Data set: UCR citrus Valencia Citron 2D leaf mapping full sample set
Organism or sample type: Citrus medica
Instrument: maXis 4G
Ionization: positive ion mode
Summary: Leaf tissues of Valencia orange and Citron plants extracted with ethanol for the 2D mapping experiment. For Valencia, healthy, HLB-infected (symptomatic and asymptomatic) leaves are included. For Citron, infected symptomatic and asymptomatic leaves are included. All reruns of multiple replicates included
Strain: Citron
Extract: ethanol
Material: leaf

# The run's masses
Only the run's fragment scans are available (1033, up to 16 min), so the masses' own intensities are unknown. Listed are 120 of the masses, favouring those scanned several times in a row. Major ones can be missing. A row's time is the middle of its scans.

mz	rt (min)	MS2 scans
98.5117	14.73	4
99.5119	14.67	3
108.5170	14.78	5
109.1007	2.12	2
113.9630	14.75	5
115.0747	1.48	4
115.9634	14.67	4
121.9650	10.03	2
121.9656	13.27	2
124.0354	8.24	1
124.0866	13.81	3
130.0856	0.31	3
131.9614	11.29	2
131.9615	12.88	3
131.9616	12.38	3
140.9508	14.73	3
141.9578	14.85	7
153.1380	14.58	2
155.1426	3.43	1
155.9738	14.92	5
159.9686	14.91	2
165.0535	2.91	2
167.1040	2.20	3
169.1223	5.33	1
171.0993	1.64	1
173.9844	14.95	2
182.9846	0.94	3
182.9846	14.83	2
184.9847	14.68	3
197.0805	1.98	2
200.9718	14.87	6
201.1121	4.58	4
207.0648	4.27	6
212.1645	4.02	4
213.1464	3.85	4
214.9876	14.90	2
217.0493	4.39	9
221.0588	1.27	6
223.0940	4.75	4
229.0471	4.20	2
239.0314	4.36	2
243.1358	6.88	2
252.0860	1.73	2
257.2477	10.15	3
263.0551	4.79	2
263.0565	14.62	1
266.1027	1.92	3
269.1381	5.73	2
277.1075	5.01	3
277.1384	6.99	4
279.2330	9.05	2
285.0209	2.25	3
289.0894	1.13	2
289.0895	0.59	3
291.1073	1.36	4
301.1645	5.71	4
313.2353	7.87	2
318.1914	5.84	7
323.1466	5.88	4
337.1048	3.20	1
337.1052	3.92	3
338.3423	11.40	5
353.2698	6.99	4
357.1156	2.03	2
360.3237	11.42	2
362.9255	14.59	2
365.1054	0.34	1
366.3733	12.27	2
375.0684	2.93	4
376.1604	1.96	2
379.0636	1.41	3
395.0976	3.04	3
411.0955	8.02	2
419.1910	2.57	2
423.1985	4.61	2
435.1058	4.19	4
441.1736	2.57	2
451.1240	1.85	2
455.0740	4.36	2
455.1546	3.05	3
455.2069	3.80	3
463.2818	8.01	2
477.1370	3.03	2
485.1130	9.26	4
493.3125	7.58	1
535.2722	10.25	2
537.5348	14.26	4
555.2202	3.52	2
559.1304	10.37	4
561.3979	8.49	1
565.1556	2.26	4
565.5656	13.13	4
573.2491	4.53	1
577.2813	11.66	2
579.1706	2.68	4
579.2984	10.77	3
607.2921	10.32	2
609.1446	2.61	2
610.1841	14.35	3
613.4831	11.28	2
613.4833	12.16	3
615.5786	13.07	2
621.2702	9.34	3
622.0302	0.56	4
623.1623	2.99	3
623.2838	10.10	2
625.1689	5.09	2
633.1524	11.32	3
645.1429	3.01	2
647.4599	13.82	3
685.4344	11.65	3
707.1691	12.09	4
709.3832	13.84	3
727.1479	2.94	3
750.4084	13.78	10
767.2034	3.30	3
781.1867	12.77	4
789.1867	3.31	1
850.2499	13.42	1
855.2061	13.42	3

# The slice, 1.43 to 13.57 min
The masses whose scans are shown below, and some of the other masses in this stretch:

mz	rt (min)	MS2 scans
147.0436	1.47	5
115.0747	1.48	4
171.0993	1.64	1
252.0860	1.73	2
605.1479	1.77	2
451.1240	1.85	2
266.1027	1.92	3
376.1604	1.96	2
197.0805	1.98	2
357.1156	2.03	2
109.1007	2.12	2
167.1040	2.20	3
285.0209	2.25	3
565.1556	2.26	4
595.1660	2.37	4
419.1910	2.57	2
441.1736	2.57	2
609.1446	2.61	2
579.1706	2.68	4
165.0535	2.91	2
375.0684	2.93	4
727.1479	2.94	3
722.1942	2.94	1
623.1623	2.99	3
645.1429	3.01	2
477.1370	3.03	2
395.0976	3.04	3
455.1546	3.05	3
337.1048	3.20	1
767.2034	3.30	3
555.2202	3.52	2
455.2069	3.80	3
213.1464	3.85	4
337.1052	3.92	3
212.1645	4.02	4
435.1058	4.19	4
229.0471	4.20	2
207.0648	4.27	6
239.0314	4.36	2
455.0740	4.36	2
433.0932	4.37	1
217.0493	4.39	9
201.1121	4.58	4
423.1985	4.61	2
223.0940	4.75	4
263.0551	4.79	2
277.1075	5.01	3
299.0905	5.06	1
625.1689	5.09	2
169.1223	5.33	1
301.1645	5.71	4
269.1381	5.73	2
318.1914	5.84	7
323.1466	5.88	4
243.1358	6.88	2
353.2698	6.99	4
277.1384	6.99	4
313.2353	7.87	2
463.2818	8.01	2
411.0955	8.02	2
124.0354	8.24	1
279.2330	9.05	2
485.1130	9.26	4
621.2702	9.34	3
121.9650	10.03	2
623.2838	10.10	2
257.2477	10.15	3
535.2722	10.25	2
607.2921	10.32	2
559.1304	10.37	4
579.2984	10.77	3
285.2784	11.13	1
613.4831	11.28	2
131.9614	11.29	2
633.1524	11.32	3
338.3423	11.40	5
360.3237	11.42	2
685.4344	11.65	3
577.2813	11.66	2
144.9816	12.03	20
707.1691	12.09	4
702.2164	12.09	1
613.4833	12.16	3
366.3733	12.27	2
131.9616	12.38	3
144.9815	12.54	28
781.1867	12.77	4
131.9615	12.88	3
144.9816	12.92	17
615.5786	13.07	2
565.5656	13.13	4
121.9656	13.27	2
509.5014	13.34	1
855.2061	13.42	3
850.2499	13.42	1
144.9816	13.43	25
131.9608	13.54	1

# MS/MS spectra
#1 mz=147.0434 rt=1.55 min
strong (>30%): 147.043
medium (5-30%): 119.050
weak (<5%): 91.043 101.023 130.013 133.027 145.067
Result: The ion is C9H7O2+. This scan alone may not settle the call.

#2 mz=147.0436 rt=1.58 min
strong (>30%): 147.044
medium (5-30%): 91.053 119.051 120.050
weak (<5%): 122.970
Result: The ion is C9H7O2+. This scan alone may not settle the call.

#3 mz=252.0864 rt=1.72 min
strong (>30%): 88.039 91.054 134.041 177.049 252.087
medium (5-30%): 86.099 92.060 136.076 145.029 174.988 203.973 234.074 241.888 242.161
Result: The ion is C12H14NO5+. Some main peaks are unassigned, so the spectrum may be mixed.

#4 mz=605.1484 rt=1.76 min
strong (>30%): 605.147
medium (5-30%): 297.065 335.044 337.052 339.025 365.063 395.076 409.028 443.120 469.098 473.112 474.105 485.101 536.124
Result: Ion formula probably C26H30NaO15+. This scan alone may not settle the call.
Fragment ions: 605.147: C26H30NaO15+ (precursor) | 485.101: C22H22NaO11+ | 469.098: C20H21O13+ | 443.120: C19H23O12+ | 365.063: C18H14NaO7+ | 335.044: C8H15O14+

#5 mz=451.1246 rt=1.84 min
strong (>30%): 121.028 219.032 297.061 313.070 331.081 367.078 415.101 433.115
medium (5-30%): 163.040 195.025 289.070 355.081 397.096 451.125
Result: C21H23O11+; most likely C21H22O11 as [M+H]+. No structure assigned. This scan alone may not settle the call.
Structure candidates for C21H22O11 [M+H]+, most likely first: 6C-glucosyl-2-hydroxynaringenin, O=C(CC(=O)c1c(O)cc(O)c(C2OC(CO)C(O)C(O)C2O)c1O)c1ccc(O)cc1 12% | Eriodictyol-8-glucoside, O=C1CC(c2ccc(O)c(O)c2)Oc2c1c(O)cc(O)c2C1OC(CO)C(O)C(O)C1O 4% | O=C1CC(c2ccc(O)c(O)c2)Oc2cc(O)c(C3OC(CO)C(O)C(O)C3O)c(O)c21 3% | not listed 81%
Fragment ions: 451.125: C21H23O11+ (precursor) | 433.115: C21H21O10+ (H2O lost) | 415.101: C21H19O9+ (2 H2O lost) | 367.078: C20H15O7+ | 355.081: C19H15O7+ | 331.081: C17H15O7+ | 313.070: C17H13O6+ | 297.061: C13H13O8+ | 289.070: C15H13O6+ | 121.028: C7H5O2+

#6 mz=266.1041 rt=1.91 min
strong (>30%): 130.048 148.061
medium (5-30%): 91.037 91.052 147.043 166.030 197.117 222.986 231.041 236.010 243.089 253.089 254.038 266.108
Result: Ion formula probably C13H16NO5+. Some main peaks are unassigned, so the spectrum may be mixed.

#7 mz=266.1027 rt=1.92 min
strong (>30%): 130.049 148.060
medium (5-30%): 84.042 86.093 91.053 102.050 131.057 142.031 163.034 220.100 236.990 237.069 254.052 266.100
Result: C13H16NO5+; most likely C13H15NO5 as [M+H]+. No structure assigned. This scan alone may not settle the call.
Structure candidates for C13H15NO5 [M+H]+, most likely first: N-Phenylacetylglutamic acid, O=C(O)CCC(NC(=O)Cc1ccccc1)C(=O)O 31% | CC(C(=O)O)C(NC(=O)Cc1ccccc1)C(=O)O (in silico) 5% | not listed 64%
Fragment ions: 266.100: C13H16NO5+ (precursor) | 148.060: C5H10NO4+ | 130.049: C5H8NO3+ | 91.053: C7H7+

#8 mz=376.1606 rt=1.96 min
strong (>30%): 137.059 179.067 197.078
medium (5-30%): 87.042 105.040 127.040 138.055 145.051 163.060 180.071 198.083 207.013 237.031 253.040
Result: C16H26NO9+; most likely C16H22O9 as [M+NH4]+. No structure assigned. Some main peaks are unassigned, so the spectrum may be mixed.

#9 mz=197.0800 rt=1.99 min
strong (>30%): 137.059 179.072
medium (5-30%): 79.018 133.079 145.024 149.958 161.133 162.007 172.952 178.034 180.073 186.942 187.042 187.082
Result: The ion is C10H13O4+. This scan alone may not settle the call.

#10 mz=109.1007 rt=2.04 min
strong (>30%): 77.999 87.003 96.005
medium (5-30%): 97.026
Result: Ion formula probably C8H13+. This scan alone may not settle the call. Some main peaks are unassigned, so the spectrum may be mixed.

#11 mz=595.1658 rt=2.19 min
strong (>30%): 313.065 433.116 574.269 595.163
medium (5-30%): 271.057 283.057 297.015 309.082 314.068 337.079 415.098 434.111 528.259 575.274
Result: The ion is C27H31O15+.

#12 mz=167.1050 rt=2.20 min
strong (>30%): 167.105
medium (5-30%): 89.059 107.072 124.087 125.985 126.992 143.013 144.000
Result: Ion formula probably C6H11N6+. This scan alone may not settle the call.

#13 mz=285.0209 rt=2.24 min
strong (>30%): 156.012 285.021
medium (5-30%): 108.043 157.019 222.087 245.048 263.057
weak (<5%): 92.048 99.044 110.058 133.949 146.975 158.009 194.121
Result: Likely Sulfaclozine, Nc1ccc(S(=O)(=O)Nc2cncc(Cl)n2)cc1 or a close isomer (C10H9ClN4O2S, [M+H]+). Likely class: Benzene and substituted derivatives.
Structure candidates for C10H9ClN4O2S [M+H]+, most likely first: Sulfaclozine, Nc1ccc(S(=O)(=O)Nc2cncc(Cl)n2)cc1 33% | Sulfachloropyridazine, Nc1ccc(S(=O)(=O)Nc2ccc(Cl)nn2)cc1 21% | not listed 46%
Fragment ions: 285.021: C10H10ClN4O2S+ (precursor) | 156.012: C6H6NO2S+ | 99.044: C5H7O2+

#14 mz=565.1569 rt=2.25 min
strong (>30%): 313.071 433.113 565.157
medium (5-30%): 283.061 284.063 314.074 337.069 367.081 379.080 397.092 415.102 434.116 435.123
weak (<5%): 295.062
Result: C26H29O14+; most likely C26H28O14 as [M+H]+. No structure assigned. Likely class: Flavonoids.
Structure candidates for C26H28O14 [M+H]+, most likely first: Isovitexin 2''-O-arabinoside, O=c1cc(-c2ccc(O)cc2)oc2cc(O)c(C3OC(CO)C(O)C(O)C3OC3OCC(O)C(O)C3O)c(O)c12 10% | O=c1cc(-c2ccc(O)cc2)oc2c(C3OC(CO)C(O)C(O)C3OC3OCC(O)C(O)C3O)c(O)cc(O)c12 6% | O=c1cc(-c2ccc(O)cc2)oc2c(C3OC(CO)C(O)C(O)C3OC3OC(CO)C(O)C3O)c(O)cc(O)c12 4% | not listed 80%
Fragment ions: 565.157: C26H29O14+ (precursor) | 433.113: C21H21O10+ | 415.102: C21H19O9+ | 397.092: C21H17O8+ | 367.081: C20H15O7+ | 337.069: C19H13O6+ | 313.071: C17H13O6+ | 283.061: C16H11O5+

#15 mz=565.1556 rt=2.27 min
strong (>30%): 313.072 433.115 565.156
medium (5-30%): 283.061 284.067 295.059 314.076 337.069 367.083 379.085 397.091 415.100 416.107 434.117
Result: C26H29O14+; most likely C26H28O14 as [M+H]+. No structure assigned. Likely class: Flavonoids.
Structure candidates for C26H28O14 [M+H]+, most likely first: Isovitexin 2''-O-arabinoside, O=c1cc(-c2ccc(O)cc2)oc2cc(O)c(C3OC(CO)C(O)C(O)C3OC3OCC(O)C(O)C3O)c(O)c12 10% | O=c1cc(-c2ccc(O)cc2)oc2c(C3OC(CO)C(O)C(O)C3OC3OCC(O)C(O)C3O)c(O)cc(O)c12 6% | O=c1cc(-c2ccc(O)cc2)oc2c(C3OC(CO)C(O)C(O)C3OC3OC(CO)C(O)C3O)c(O)cc(O)c12 4% | not listed 80%
Fragment ions: 565.156: C26H29O14+ (precursor) | 433.115: C21H21O10+ | 415.100: C21H19O9+ | 397.091: C21H17O8+ | 379.085: C14H19O12+ | 337.069: C19H13O6+ | 313.072: C17H13O6+ | 295.059: C17H11O5+ | 283.061: C16H11O5+

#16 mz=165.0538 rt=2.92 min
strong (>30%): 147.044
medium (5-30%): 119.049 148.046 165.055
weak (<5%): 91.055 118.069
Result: Level 2: p-coumaric acid | C9H8O3 | [M+H]+ | O=C(O)C=Cc1ccc(O)cc1 The spectrum does not separate it from 3-hydroxycinnamic acid (O=C(O)C=Cc1cccc(O)c1). Class: Phenylpropanoids and polyketides / Cinnamic acids and derivatives.
Fragment ions: 165.055: C9H9O3+ (precursor) | 147.044: C9H7O2+ (H2O lost) | 119.049: C8H7O+ (CH2O2 lost) | 91.055: C7H7+ (C2H2O3 lost)

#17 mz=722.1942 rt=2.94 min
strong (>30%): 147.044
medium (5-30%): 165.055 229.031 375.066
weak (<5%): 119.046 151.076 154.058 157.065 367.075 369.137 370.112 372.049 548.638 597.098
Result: C32H36NO18+; most likely C16H16O9 as [2M+NH4]+. No structure assigned. This ion alone may not settle the call.
Fragment ions: 370.112: C16H20NO9+ | 165.055: C9H9O3+ | 157.065: C11H9O+ | 147.044: C9H7O2+

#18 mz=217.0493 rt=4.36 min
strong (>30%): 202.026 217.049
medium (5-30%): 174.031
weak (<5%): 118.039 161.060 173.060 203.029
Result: Bergapten, C12H8O4, [M+H]+, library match (level 2). SMILES COc1c2ccoc2cc2oc(=O)ccc12 A positional isomer or stereoisomer could give the same spectrum. Class: Phenylpropanoids and polyketides / Coumarins and derivatives.
Fragment ions: 217.049: C12H9O4+ (precursor) | 173.060: C11H9O2+ (CO2 lost) | 161.060: C10H9O2+ (C2O2 lost)

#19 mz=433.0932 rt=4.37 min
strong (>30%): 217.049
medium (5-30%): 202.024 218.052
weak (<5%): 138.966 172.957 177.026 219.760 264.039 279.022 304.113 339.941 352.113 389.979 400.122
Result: Elutes with scan 18, and the two masses fit one molecule, C12H8O4, as [M+H]+ there and [2M+H]+ here. The ion is then C24H17O8+.
Fragment ions: 217.049: C12H9O4+

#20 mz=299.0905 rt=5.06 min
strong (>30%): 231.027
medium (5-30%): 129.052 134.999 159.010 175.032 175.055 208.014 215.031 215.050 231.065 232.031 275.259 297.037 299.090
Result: The ion is C17H15O5+. Likely class: Coumarins and derivatives.
Structure candidates for C17H16O6 [M+H-H2O]+, most likely first: Byakangelicol, COc1c2ccoc2c(OCC2OC2(C)C)c2oc(=O)ccc12 13% | C=C(C)C(O)COc1c2occc2c(OC)c2ccc(=O)oc12 3% | Apaensin, C=C(C)C(O)COc1c2ccoc2c(OC)c2oc(=O)ccc12 3% | not listed 81%
Fragment ions: 299.090: C17H15O5+ (precursor) | 231.065: C13H11O4+ (C4H4O lost) | 231.027: C12H7O5+ (C5H8 lost)

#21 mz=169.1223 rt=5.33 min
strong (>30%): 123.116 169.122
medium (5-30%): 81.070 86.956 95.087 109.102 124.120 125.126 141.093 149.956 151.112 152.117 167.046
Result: C10H17O2+; most likely C10H16O2 as [M+H]+. No structure assigned.
Structure candidates for C10H16O2 [M+H]+, most likely first: Geranic acid, CC(C)=CCCC(C)=CC(=O)O 37% | CC1COC(=O)C2C(C)CCC12 11% | Chrysanthemic acid, CC(C)=CC1C(C(=O)O)C1(C)C 8% | 2-tert-butyl-4-methyl-2,3-dihydropyran-6-one, CC1=CC(=O)OC(C(C)(C)C)C1 4% | 6,6-dimethyl-3-propan-2-ylideneoxan-2-one, CC(C)=C1CCC(C)(C)OC1=O 3% | not listed 37%
Fragment ions: 169.122: C10H17O2+ (precursor) | 151.112: C10H15O+ (H2O lost) | 123.116: C9H15+ (CH2O2 lost) | 109.102: C8H13+ (C2H4O2 lost) | 95.087: C7H11+ (C3H6O2 lost) | 81.070: C6H9+ (C4H8O2 lost)

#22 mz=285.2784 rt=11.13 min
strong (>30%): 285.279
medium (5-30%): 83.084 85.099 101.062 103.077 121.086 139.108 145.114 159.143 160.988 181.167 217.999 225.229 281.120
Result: C18H37O2+; most likely C18H36O2 as [M+H]+. No structure assigned.

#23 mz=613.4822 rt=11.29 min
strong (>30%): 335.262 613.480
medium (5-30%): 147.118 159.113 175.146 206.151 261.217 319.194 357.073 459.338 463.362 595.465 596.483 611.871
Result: Ion formula probably C39H65O5+. This scan alone may not settle the call.

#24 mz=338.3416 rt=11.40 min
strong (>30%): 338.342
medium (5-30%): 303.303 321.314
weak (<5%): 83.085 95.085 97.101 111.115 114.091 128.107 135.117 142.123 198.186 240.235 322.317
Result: C22H43NO, seen as [M+H]+: FA 22:1 amide. The chain is known only by its carbons and double bonds. (fatty acid amide).
Fragment ions: 338.342: C22H44NO+ (precursor) | 321.314: C22H41O+ (NH3 lost) | 303.303: C22H39+ (H2O + NH3 lost) | 198.186: C12H24NO+ | 142.123: C8H16NO+ | 135.117: C10H15+ | 128.107: C7H14NO+ | 114.091: C6H12NO+ | 111.115: C8H15+ | 97.101: C7H13+ | 95.085: C7H11+ | 83.085: C6H11+

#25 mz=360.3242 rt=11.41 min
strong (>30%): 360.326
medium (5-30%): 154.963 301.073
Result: Appears at about the same time as scan 24, and together they fit one molecule, C22H43NO, as [M+H]+ there and [M+Na]+ here. That would make the ion C22H43NNaO+.

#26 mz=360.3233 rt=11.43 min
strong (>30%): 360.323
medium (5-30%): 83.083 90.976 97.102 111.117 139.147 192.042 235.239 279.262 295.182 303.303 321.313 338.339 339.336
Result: Comes out with scan 24, and together they fit one molecule, C22H43NO, as [M+H]+ there and [M+Na]+ here. So this ion is probably C22H43NNaO+.

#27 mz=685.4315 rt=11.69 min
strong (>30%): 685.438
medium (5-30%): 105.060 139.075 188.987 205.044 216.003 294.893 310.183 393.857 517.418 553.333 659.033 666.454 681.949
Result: The ion is C42H63NaO4P+. This ion alone may not settle the call.

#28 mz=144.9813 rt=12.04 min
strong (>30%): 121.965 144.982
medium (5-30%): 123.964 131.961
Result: Reads as inorganic or metal-containing ion.

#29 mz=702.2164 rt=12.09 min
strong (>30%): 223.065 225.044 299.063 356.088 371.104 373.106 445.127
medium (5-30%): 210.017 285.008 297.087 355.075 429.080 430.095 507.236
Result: Reads as siloxane background ion. This scan alone may not settle the call.

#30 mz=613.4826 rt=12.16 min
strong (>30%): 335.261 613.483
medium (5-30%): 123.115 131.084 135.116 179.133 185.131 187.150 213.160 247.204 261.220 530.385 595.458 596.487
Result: The ion is C39H65O5+. This scan alone may not settle the call.

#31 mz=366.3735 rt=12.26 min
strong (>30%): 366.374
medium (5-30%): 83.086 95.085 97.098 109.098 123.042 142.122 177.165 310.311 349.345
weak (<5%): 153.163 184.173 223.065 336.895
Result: Probably FA 24:1 amide, C24H47NO, as [M+H]+.

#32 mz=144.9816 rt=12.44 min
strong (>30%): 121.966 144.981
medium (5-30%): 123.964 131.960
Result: Reads as inorganic or metal-containing ion.

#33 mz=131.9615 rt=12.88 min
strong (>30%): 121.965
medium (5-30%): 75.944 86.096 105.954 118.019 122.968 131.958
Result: Reads as inorganic or metal-containing ion. This scan alone may not settle the call.

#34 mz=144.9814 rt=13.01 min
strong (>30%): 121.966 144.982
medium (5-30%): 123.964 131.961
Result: Reads as inorganic or metal-containing ion.

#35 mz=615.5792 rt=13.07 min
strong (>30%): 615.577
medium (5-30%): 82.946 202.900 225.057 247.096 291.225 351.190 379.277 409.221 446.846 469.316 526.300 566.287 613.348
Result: Ion formula probably C38H76N2NaO2+. This ion alone may not settle the call.

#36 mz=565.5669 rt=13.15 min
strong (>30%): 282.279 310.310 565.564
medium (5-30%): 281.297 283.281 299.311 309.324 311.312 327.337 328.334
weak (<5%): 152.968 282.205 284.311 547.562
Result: Likely N-[2-(hexadecanoylamino)ethyl]octadecanamide, CCCCCCCCCCCCCCCCCC(=O)NCCNC(=O)CCCCCCCCCCCCCCC or a close isomer (C36H72N2O2, [M+H]+). Likely class: Fatty Acyls. This scan alone may not settle the call.
Fragment ions: 565.564: C36H73N2O2+ (precursor) | 327.337: C20H43N2O+ | 310.310: C20H40NO+ | 309.324: C20H41N2+ | 282.279: C18H36NO+

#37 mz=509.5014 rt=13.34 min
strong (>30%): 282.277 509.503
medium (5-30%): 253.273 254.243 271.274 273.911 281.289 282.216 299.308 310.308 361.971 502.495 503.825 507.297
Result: The ion is C32H65N2O2+. This scan alone may not settle the call.

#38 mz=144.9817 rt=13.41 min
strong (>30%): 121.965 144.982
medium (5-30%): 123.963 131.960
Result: Reads as inorganic or metal-containing ion.

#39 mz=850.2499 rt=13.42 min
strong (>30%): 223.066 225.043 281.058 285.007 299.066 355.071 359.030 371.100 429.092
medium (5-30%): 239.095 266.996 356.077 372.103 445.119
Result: Reads as siloxane background ion. This scan alone may not settle the call.

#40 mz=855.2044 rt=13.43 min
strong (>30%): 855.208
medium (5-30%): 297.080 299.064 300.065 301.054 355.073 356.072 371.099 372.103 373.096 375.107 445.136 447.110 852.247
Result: Ion formula probably C42H40NaO18+. This scan alone may not settle the call.
Fragment ions: 855.208: C42H40NaO18+ (precursor) | 375.107: C19H19O8+ | 371.099: C16H19O10+

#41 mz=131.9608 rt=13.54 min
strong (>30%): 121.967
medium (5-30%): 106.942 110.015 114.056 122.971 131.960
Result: Reads as inorganic or metal-containing ion. This scan alone may not settle the call.

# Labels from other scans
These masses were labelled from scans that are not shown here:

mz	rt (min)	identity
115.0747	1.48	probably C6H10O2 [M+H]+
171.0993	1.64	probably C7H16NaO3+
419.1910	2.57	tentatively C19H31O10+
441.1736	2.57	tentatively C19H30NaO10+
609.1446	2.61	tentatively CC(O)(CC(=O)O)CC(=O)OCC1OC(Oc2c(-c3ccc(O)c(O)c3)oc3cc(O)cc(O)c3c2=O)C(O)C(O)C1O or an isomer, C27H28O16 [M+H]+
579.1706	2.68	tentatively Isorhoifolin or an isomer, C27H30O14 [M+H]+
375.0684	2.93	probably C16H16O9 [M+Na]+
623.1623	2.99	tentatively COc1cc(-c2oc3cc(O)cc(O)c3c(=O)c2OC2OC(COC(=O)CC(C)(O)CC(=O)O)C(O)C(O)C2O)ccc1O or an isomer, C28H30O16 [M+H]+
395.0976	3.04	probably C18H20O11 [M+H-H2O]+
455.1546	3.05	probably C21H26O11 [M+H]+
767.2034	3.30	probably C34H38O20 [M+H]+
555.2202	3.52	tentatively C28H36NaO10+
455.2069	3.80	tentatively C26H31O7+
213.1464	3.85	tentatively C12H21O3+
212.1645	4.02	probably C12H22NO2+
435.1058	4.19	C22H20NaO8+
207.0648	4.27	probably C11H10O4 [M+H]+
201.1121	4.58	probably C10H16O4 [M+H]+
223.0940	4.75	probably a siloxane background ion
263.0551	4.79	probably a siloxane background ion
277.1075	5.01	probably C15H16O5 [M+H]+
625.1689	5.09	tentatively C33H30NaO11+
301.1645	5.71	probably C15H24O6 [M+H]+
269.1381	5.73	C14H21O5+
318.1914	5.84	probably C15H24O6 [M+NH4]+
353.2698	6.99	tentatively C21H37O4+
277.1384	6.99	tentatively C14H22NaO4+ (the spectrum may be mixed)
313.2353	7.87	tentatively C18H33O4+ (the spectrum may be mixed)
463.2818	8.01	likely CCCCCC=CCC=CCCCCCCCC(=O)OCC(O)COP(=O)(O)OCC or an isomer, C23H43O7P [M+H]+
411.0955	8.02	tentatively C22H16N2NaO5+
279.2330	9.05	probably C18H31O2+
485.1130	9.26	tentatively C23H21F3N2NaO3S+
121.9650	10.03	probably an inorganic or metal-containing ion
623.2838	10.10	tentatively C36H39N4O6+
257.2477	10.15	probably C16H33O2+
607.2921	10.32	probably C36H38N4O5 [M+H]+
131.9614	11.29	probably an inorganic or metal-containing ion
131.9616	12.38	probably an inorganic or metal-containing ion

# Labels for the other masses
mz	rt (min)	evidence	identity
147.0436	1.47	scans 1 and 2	probably C9H7O2+
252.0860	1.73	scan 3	probably C12H14NO5+ (the spectrum may be mixed)
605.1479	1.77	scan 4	tentatively C26H30NaO15+
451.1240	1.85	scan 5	probably C21H22O11 [M+H]+
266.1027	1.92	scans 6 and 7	probably C13H15NO5 [M+H]+
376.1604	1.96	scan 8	probably C16H22O9 [M+NH4]+ (the spectrum may be mixed)
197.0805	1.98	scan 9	probably C10H13O4+
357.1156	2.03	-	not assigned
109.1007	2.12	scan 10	tentatively C8H13+ (the spectrum may be mixed)
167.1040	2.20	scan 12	tentatively C6H11N6+
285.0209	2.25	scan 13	likely Sulfaclozine or an isomer, C10H9ClN4O2S [M+H]+, often an added standard
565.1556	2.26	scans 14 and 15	probably C26H28O14 [M+H]+
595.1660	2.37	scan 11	probably C27H31O15+
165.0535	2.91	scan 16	putatively p-coumaric acid or an isomer, C9H8O3 [M+H]+
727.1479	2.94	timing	probably [2M+Na]+ of the molecule that gives 375.0684 (C16H16O9)
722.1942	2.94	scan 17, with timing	probably [2M+NH4]+ of the molecule that gives 375.0684 (C16H16O9)
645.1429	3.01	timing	probably [M+Na]+ of the molecule that gives 623.1623 (C28H30O16)
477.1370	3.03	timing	probably [M+Na]+ of the molecule that gives 455.1546 (C21H26O11)
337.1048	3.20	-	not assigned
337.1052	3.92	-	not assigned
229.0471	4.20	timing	probably [M+Na]+ of the molecule that gives 207.0648 (C11H10O4)
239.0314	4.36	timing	probably [M+Na]+ of the molecule that gives 217.0493 (putatively Bergapten)
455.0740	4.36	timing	probably [2M+Na]+ of the molecule that gives 217.0493 (putatively Bergapten)
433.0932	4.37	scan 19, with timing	probably [2M+H]+ of the molecule that gives 217.0493 (putatively Bergapten)
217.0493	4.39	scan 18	putatively Bergapten, C12H8O4 [M+H]+
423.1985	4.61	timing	probably [2M+Na]+ of the molecule that gives 201.1121 (C10H16O4)
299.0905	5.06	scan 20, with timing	C17H15O5+, though it may just be [M+Na]+ of the molecule that gives 277.1075 (C15H16O5)
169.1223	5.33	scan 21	probably C10H16O2 [M+H]+
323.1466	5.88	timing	probably [M+Na]+ of the molecule that gives 318.1914 (C15H24O6)
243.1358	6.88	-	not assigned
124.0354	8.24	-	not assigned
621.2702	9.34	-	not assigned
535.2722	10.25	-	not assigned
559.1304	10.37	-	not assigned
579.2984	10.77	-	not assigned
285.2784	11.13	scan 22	probably C18H36O2 [M+H]+
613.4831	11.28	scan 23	tentatively C39H65O5+
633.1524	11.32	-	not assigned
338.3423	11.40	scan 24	putatively FA 22:1 amide, C22H43NO [M+H]+, usually a lab contaminant
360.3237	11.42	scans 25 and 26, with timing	probably [M+Na]+ of the molecule that gives 338.3423 (putatively FA 22:1 amide), usually a lab contaminant
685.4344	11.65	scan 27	probably C42H63NaO4P+
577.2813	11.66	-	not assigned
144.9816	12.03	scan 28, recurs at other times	probably an inorganic or metal-containing ion (perhaps background, or a peak's tail)
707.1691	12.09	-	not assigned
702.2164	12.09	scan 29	probably a siloxane background ion
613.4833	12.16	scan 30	probably C39H65O5+
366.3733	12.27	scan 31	likely FA 24:1 amide, C24H47NO [M+H]+, usually a lab contaminant
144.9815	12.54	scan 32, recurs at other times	probably an inorganic or metal-containing ion (perhaps background, or a peak's tail)
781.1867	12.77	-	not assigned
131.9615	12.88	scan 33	probably an inorganic or metal-containing ion
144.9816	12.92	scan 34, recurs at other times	probably an inorganic or metal-containing ion (perhaps background, or a peak's tail)
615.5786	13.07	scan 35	tentatively C38H76N2NaO2+
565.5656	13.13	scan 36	likely N-[2-(hexadecanoylamino)ethyl]octadecanamide or an isomer, C36H72N2O2 [M+H]+, usually a lab contaminant
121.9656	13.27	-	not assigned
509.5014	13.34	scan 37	probably C32H65N2O2+
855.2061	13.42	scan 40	tentatively C42H40NaO18+
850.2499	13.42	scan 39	probably a siloxane background ion
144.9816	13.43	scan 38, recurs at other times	probably an inorganic or metal-containing ion (perhaps background, or a peak's tail)
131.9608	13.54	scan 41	probably an inorganic or metal-containing ion

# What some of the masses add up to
- At 2.93 min, 3 masses probably come from one molecule, C16H16O9: 375.0684 [M+Na]+, 727.1479 [2M+Na]+ and 722.1942 [2M+NH4]+.
- At 2.99 min, 2 masses probably come from one molecule, tentatively COc1cc(-c2oc3cc(O)cc(O)c3c(=O)c2OC2OC(COC(=O)CC(C)(O)CC(=O)O)C(O)C(O)C2O)ccc1O or an isomer (C28H30O16): 623.1623 [M+H]+ and 645.1429 [M+Na]+.
- At 3.05 min, 2 masses probably come from one molecule, C21H26O11: 455.1546 [M+H]+ and 477.1370 [M+Na]+.
- At 4.27 min, 2 masses probably come from one molecule, C11H10O4: 207.0648 [M+H]+ and 229.0471 [M+Na]+.
- At 4.39 min, 4 masses probably come from one molecule, putatively Bergapten (C12H8O4): 217.0493 [M+H]+, 239.0314 [M+Na]+, 433.0932 [2M+H]+ and 455.0740 [2M+Na]+.
- At 4.58 min, 2 masses probably come from one molecule, C10H16O4: 201.1121 [M+H]+ and 423.1985 [2M+Na]+.
- At 5.84 min, 2 masses probably come from one molecule, C15H24O6: 318.1914 [M+NH4]+ and 323.1466 [M+Na]+.
- At 11.40 min, 2 masses probably come from one molecule, putatively FA 22:1 amide (C22H43NO), usually a lab contaminant: 338.3423 [M+H]+ and 360.3237 [M+Na]+.